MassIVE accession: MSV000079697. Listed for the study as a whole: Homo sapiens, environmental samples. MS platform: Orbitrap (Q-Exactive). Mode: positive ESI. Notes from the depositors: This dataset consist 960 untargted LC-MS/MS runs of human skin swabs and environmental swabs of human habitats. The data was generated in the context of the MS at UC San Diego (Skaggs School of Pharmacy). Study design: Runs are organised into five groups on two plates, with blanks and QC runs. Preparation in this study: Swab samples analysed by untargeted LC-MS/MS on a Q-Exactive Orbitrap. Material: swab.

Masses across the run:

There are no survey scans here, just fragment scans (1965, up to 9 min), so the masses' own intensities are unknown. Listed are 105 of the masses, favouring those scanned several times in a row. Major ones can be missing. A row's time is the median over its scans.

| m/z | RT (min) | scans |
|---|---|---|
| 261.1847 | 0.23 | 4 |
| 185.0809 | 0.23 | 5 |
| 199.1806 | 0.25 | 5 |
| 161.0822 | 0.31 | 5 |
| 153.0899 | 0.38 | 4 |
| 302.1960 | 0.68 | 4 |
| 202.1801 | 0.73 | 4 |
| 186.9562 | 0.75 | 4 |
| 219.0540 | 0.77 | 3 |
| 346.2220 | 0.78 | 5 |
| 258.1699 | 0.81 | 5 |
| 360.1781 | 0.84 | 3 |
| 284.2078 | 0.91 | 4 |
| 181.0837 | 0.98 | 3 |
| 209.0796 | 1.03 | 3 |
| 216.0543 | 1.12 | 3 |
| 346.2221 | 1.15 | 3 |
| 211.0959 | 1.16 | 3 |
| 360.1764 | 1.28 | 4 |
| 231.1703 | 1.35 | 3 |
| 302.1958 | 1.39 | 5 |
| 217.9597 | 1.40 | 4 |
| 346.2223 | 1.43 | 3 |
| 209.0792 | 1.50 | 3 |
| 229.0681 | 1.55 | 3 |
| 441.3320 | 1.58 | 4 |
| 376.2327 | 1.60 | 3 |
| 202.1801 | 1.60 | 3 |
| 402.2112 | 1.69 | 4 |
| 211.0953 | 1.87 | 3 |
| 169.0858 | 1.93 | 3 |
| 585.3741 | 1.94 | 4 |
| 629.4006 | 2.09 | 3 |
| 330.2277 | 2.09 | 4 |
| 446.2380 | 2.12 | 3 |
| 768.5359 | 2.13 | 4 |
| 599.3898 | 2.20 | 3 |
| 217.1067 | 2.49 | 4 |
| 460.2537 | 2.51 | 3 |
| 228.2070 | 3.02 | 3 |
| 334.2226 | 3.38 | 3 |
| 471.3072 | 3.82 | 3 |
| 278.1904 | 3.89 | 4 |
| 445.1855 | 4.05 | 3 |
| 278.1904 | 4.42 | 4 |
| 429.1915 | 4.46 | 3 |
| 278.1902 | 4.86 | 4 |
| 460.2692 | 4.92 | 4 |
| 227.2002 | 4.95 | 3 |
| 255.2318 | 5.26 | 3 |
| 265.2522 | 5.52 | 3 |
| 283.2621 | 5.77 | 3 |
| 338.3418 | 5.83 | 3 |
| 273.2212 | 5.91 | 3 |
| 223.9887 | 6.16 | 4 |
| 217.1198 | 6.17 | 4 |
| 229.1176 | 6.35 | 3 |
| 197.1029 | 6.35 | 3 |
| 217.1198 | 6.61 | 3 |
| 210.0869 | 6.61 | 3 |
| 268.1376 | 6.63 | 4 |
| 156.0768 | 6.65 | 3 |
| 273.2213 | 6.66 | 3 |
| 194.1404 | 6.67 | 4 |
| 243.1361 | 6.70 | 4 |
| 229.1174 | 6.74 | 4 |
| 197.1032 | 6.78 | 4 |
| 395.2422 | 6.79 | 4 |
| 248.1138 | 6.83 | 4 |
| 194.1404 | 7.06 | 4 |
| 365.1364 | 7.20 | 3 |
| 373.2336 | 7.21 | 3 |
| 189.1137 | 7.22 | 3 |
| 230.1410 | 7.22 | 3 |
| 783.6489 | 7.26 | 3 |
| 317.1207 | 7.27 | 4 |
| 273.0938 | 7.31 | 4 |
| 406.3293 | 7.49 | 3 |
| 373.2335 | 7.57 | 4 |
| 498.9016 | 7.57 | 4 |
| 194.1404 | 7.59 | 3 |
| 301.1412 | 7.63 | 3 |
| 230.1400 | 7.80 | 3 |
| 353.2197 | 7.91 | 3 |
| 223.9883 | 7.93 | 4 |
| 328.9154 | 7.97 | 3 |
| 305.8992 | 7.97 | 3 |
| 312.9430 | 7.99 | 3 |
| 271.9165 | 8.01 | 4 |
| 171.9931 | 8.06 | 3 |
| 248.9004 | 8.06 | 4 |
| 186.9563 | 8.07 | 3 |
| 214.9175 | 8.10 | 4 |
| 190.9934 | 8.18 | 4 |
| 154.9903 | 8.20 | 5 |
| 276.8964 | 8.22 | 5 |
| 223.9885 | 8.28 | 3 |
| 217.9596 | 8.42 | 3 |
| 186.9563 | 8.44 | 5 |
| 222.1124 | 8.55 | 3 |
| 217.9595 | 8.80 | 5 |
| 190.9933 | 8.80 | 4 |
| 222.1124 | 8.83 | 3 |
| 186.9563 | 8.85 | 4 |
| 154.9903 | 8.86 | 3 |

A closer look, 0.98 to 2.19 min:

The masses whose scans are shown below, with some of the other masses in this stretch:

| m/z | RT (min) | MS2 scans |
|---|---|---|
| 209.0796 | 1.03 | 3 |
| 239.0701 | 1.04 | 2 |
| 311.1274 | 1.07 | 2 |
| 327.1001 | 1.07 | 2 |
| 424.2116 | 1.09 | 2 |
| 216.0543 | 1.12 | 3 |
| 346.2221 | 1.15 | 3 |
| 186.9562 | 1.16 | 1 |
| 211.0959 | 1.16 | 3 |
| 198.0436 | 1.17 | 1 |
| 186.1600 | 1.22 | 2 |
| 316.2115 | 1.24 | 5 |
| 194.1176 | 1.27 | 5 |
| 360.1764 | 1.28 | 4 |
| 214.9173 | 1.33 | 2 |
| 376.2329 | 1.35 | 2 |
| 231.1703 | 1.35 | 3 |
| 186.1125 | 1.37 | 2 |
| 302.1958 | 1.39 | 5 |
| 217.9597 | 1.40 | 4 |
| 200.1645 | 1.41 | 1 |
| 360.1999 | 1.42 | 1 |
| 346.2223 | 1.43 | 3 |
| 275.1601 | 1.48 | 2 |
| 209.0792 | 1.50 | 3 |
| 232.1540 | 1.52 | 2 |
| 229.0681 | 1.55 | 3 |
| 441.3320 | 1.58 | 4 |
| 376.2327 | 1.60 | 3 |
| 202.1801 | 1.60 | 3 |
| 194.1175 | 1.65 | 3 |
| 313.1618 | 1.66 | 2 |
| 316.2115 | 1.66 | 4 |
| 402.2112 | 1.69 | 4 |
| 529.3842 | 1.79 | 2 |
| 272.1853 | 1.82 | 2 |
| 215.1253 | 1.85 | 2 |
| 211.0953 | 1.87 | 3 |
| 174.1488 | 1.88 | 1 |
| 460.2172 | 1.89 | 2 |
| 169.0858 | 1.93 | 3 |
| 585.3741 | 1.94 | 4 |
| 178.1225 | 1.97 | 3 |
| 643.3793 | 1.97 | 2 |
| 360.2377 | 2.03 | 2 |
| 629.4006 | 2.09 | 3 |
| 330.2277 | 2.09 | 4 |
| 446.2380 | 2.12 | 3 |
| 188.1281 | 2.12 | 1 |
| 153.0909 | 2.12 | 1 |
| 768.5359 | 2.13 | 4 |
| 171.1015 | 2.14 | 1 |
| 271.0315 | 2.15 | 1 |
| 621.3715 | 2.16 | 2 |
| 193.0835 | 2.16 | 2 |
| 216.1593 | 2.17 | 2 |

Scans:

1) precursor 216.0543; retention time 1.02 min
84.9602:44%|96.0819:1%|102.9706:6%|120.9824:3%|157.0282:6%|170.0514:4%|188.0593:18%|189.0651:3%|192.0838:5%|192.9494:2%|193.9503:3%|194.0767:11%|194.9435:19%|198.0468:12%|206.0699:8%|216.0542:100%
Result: Probably not a sample metabolite as such: calcium adduct ion, CaC8H13N2ONa+. Confidence 0.62.

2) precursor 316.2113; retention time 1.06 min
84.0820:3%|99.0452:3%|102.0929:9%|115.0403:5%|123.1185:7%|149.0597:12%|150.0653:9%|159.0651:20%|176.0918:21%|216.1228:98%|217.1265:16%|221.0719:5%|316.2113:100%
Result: Ion C16H30NO5+, likely [M+H]+ of C16H29NO5; structure open. A better scan would help confirm this. Confidence 0.92.
Ranked candidates for C16H29NO5 [M+H]+:
  COC(=O)CCC(=O)OCCN1C(C)(C)CC(O)CC1(C)C (44%)
  C=C(CC(=O)OC)OOCCN1C(C)(C)CC(O)CC1(C)C (5%)
  COC(=O)CCC(=O)OCCN1C(C)(C)CCC(O)C1(C)C (3%)
  something else (48%)

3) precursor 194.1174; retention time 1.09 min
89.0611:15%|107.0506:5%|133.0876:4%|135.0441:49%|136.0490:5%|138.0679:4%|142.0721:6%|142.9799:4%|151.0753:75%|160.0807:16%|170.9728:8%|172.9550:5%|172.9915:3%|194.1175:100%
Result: Composition C11H16NO2+; not identified further. Confidence 0.99.

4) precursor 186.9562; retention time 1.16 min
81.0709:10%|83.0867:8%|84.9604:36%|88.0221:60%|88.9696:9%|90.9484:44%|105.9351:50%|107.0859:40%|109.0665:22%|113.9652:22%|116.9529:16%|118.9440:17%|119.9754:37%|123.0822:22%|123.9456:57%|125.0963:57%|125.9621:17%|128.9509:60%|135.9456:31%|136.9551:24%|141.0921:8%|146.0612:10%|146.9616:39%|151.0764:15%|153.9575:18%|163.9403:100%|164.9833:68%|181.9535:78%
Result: Likely inorganic or metal-containing ion. Confidence 0.80.

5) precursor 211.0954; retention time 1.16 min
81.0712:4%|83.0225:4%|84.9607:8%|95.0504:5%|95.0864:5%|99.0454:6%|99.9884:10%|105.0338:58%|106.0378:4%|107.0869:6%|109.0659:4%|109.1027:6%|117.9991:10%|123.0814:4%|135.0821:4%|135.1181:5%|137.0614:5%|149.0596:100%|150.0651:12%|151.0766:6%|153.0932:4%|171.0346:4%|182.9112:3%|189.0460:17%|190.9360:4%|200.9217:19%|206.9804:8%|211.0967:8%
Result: [M+H]+ of C11H14O4; a weak lead is 2-(2-Hydroxyethoxy)ethyl benzoate, O=C(OCCOCCO)c1ccccc1 or something close to it. Confidence 0.52.
Ranked candidates for C11H14O4 [M+H]+:
  2-(2-Hydroxyethoxy)ethyl benzoate, O=C(OCCOCCO)c1ccccc1 (42%)
  something else (58%)

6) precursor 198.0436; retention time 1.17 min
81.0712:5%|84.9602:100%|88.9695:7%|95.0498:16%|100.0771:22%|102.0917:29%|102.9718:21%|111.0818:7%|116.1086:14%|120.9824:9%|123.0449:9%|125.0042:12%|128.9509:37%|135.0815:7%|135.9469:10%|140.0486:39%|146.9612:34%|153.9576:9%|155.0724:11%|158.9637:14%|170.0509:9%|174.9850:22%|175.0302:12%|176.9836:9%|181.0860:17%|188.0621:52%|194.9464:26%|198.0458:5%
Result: Low-mass fragments fit 135.0815 C9H11O+, 123.0449 C7H7O2+, 102.0917 C5H12NO+, 95.0498 C6H7O+. No formula scored well. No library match.

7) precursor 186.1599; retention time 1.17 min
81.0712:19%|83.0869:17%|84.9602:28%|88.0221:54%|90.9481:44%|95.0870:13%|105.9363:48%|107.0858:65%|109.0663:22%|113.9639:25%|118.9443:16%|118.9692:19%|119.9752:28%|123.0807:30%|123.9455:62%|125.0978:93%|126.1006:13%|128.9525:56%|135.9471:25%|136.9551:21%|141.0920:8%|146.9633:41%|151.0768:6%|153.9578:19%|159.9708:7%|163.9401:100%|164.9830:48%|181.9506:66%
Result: No formula scored well. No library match.

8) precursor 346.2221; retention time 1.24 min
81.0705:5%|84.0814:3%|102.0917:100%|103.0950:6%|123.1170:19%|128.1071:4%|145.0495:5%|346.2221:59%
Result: Ion C17H32NO6+, likely [M+H]+ of C17H31NO6; structure open. Confidence 0.99.
Ranked candidates for C17H31NO6 [M+H]+:
  CC1(C)CC(OC(=O)CCC(=O)OCCO)CC(C)(C)N1CCO (in silico) (16%)
  CC1(C)CC(OCCOC(=O)CCC(=O)O)CC(C)(C)N1CCO (in silico) (5%)
  something else (79%)

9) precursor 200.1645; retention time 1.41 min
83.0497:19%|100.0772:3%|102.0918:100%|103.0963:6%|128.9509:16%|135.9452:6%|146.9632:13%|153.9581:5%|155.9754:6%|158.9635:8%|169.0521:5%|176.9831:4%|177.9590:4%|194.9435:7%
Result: Composition C11H22NO2+; not identified further. Confidence 0.93.

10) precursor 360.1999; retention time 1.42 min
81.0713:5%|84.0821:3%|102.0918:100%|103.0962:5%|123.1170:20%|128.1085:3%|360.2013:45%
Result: Ion C17H30NO7+, likely [M+H]+ of C17H29NO7; structure open. Confidence 0.92.
Ranked candidates for C17H29NO7 [M+H]+:
  CC1(C)CC(OC(=O)CC(CC(=O)O)C(=O)O)CC(C)(C)N1CCO (in silico) (13%)
  something else (87%)

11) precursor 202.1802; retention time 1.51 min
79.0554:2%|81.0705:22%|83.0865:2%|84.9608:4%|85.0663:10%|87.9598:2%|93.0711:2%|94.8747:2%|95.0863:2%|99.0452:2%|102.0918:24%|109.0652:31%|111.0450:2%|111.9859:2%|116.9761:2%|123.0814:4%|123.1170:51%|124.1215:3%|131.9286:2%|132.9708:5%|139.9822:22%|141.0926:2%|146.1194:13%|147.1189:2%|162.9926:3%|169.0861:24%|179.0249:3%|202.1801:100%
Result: Composition C11H24NO2+; not identified further. Confidence 1.00.

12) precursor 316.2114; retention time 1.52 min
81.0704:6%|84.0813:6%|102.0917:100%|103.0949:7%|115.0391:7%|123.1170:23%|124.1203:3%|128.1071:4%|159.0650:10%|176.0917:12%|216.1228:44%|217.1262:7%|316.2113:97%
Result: Ion C16H30NO5+, likely [M+H]+ of C16H29NO5; structure open. Confidence 1.00. Likely class: Fatty Acyls.
Ranked candidates for C16H29NO5 [M+H]+:
  COC(=O)CCC(=O)OCCN1C(C)(C)CC(O)CC1(C)C (54%)
  C=C(CC(=O)OC)OOCCN1C(C)(C)CC(O)CC1(C)C (7%)
  COC(=O)CCC(=O)OCCN1C(C)(C)CCC(O)C1(C)C (5%)
  something else (34%)

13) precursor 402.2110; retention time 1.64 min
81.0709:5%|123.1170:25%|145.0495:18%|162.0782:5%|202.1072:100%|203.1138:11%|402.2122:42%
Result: Ion C19H32NO8+, likely [M+H]+ of C19H31NO8; structure open. Confidence 0.98.
Ranked candidates for C19H31NO8 [M+H]+:
  CC1(C)CC(OC(=O)CCC(=O)O)CC(C)(C)N1CCOC(=O)CCC(=O)O (in silico) (22%)
  something else (78%)

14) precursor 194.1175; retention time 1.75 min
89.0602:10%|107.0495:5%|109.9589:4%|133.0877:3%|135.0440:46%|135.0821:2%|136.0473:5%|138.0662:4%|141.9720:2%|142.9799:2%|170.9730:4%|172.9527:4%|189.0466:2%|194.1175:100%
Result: Composition C11H16NO2+; not identified further. Confidence 0.99.

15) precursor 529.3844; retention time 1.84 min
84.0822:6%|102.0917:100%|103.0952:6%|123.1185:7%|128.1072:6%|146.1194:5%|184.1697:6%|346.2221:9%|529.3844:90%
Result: Ion C28H53N2O7+, likely [M+H]+ of C28H52N2O7; structure open. Confidence 0.92.

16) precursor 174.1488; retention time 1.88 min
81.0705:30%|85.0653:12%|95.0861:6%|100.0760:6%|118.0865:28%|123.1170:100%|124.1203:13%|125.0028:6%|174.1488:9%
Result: Neutral losses: C4H8 to 118.0865. Composition C9H20NO2+; not identified further.

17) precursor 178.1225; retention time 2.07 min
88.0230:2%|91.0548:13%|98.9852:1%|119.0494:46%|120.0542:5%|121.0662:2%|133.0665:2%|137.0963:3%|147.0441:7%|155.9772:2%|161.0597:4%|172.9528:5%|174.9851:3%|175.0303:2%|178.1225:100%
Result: Composition C11H16NO+; not identified further. Confidence 1.00.

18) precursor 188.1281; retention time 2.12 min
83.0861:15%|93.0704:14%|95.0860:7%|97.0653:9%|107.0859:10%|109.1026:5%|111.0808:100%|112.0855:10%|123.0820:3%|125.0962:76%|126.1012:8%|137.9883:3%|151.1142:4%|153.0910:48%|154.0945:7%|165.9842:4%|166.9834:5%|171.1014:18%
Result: Ion C9H18NO3+, likely [M+NH4]+ of C9H14O3; structure open. Confidence 0.92. Likely class: Lactones.
Ranked candidates for C9H14O3 [M+NH4]+:
  5-acetyl-4,4,5-trimethyloxolan-2-one, CC(=O)C1(C)OC(=O)CC1(C)C (6%)
  7-acetyl-7-methyloxepan-2-one, CC(=O)C1(C)CCCCC(=O)O1 (4%)
  something else (90%)

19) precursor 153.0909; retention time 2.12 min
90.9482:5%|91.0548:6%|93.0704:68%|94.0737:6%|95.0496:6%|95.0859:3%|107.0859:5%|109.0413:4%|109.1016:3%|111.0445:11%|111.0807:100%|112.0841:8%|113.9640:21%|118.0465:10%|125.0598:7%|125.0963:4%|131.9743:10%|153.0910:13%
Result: Elutes with scan 18, and the two masses fit one molecule, C9H14O3, as [M+NH4]+ there and [M+H-H2O]+ here. The ion is then C9H13O2+.

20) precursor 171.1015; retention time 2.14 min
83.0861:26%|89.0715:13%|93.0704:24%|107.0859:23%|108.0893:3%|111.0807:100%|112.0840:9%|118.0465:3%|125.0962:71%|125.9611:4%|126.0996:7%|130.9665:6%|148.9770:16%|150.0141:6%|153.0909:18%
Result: Comes out with scan 18, and together they fit one molecule, C9H14O3, as [M+NH4]+ there and [M+H]+ here. That would make the ion C9H15O3+.

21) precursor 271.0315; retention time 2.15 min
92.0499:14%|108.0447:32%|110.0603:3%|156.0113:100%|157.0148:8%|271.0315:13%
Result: C9H10N4O2S2, seen as [M+H]+. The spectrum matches sulfamethizole, Cc1nnc(NS(=O)(=O)c2ccc(N)cc2)s1 (MSI level 2).

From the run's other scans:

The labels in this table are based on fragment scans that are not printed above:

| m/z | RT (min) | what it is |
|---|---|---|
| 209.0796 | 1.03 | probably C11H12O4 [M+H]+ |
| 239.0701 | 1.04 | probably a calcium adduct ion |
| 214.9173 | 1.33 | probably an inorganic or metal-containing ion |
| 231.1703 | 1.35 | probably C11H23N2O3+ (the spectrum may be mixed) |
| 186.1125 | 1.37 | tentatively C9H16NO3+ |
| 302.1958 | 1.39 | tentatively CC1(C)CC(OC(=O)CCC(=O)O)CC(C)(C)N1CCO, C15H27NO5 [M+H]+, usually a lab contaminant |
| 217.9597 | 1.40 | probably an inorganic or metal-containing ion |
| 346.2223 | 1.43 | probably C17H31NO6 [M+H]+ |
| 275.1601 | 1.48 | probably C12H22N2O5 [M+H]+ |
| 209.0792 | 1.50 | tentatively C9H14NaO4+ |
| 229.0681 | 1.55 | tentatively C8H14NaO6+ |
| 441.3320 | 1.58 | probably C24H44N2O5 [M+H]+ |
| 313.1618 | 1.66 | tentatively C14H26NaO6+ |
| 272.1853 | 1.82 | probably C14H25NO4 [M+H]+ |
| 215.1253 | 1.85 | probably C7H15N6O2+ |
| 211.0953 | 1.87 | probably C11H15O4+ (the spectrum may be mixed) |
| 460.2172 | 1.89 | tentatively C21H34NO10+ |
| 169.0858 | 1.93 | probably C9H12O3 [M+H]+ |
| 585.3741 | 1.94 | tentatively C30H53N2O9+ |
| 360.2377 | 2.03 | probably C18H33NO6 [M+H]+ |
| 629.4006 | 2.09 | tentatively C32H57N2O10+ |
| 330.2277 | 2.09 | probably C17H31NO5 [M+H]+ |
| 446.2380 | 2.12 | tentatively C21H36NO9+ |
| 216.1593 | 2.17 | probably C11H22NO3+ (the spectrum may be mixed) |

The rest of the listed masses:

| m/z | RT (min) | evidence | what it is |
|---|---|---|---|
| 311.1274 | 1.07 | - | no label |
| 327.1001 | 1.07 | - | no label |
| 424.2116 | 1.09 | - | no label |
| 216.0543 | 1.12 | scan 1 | probably a calcium adduct ion |
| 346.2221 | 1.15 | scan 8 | probably C17H31NO6 [M+H]+ |
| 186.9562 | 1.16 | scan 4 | probably an inorganic or metal-containing ion |
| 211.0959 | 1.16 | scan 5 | tentatively 2-(2-Hydroxyethoxy)ethyl benzoate or an isomer, C11H14O4 [M+H]+, usually a lab contaminant |
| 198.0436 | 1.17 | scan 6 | no label |
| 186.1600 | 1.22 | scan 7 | no label |
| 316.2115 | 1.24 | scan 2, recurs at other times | probably C16H29NO5 [M+H]+ (perhaps background, or a peak's tail) |
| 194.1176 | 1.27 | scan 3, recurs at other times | C11H16NO2+ (perhaps background, or a peak's tail) |
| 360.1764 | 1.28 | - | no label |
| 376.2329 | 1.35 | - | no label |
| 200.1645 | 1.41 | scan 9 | C11H22NO2+ |
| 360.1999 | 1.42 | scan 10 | probably C17H29NO7 [M+H]+ |
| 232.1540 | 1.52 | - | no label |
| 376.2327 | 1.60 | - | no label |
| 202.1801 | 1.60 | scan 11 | C11H24NO2+ |
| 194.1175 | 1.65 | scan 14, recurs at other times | C11H16NO2+ (perhaps background, or a peak's tail) |
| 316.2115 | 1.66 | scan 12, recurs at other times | probably C16H29NO5 [M+H]+ (perhaps background, or a peak's tail) |
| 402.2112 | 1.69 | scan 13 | probably C19H31NO8 [M+H]+ |
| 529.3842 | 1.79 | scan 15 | probably C28H52N2O7 [M+H]+ |
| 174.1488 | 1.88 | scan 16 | probably C9H20NO2+ |
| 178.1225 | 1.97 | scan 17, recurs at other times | C11H16NO+ (perhaps background, or a peak's tail) |
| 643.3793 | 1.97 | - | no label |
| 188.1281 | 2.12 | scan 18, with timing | probably [M+NH4]+ of the molecule that gives 171.1015 (C9H14O3) |
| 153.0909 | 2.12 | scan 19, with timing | probably [M+H-H2O]+ of the molecule that gives 171.1015 (C9H14O3) |
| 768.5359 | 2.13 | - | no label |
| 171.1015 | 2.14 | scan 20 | probably C9H14O3 [M+H]+ |
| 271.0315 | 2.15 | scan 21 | putatively sulfamethizole, C9H10N4O2S2 [M+H]+, often an added standard |
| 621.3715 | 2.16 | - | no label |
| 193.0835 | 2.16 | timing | probably [M+Na]+ of the molecule that gives 171.1015 (C9H14O3) |

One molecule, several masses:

- At 2.14 min, 4 masses probably come from one molecule, C9H14O3: 171.1015 [M+H]+, 193.0835 [M+Na]+, 188.1281 [M+NH4]+ and 153.0909 [M+H-H2O]+.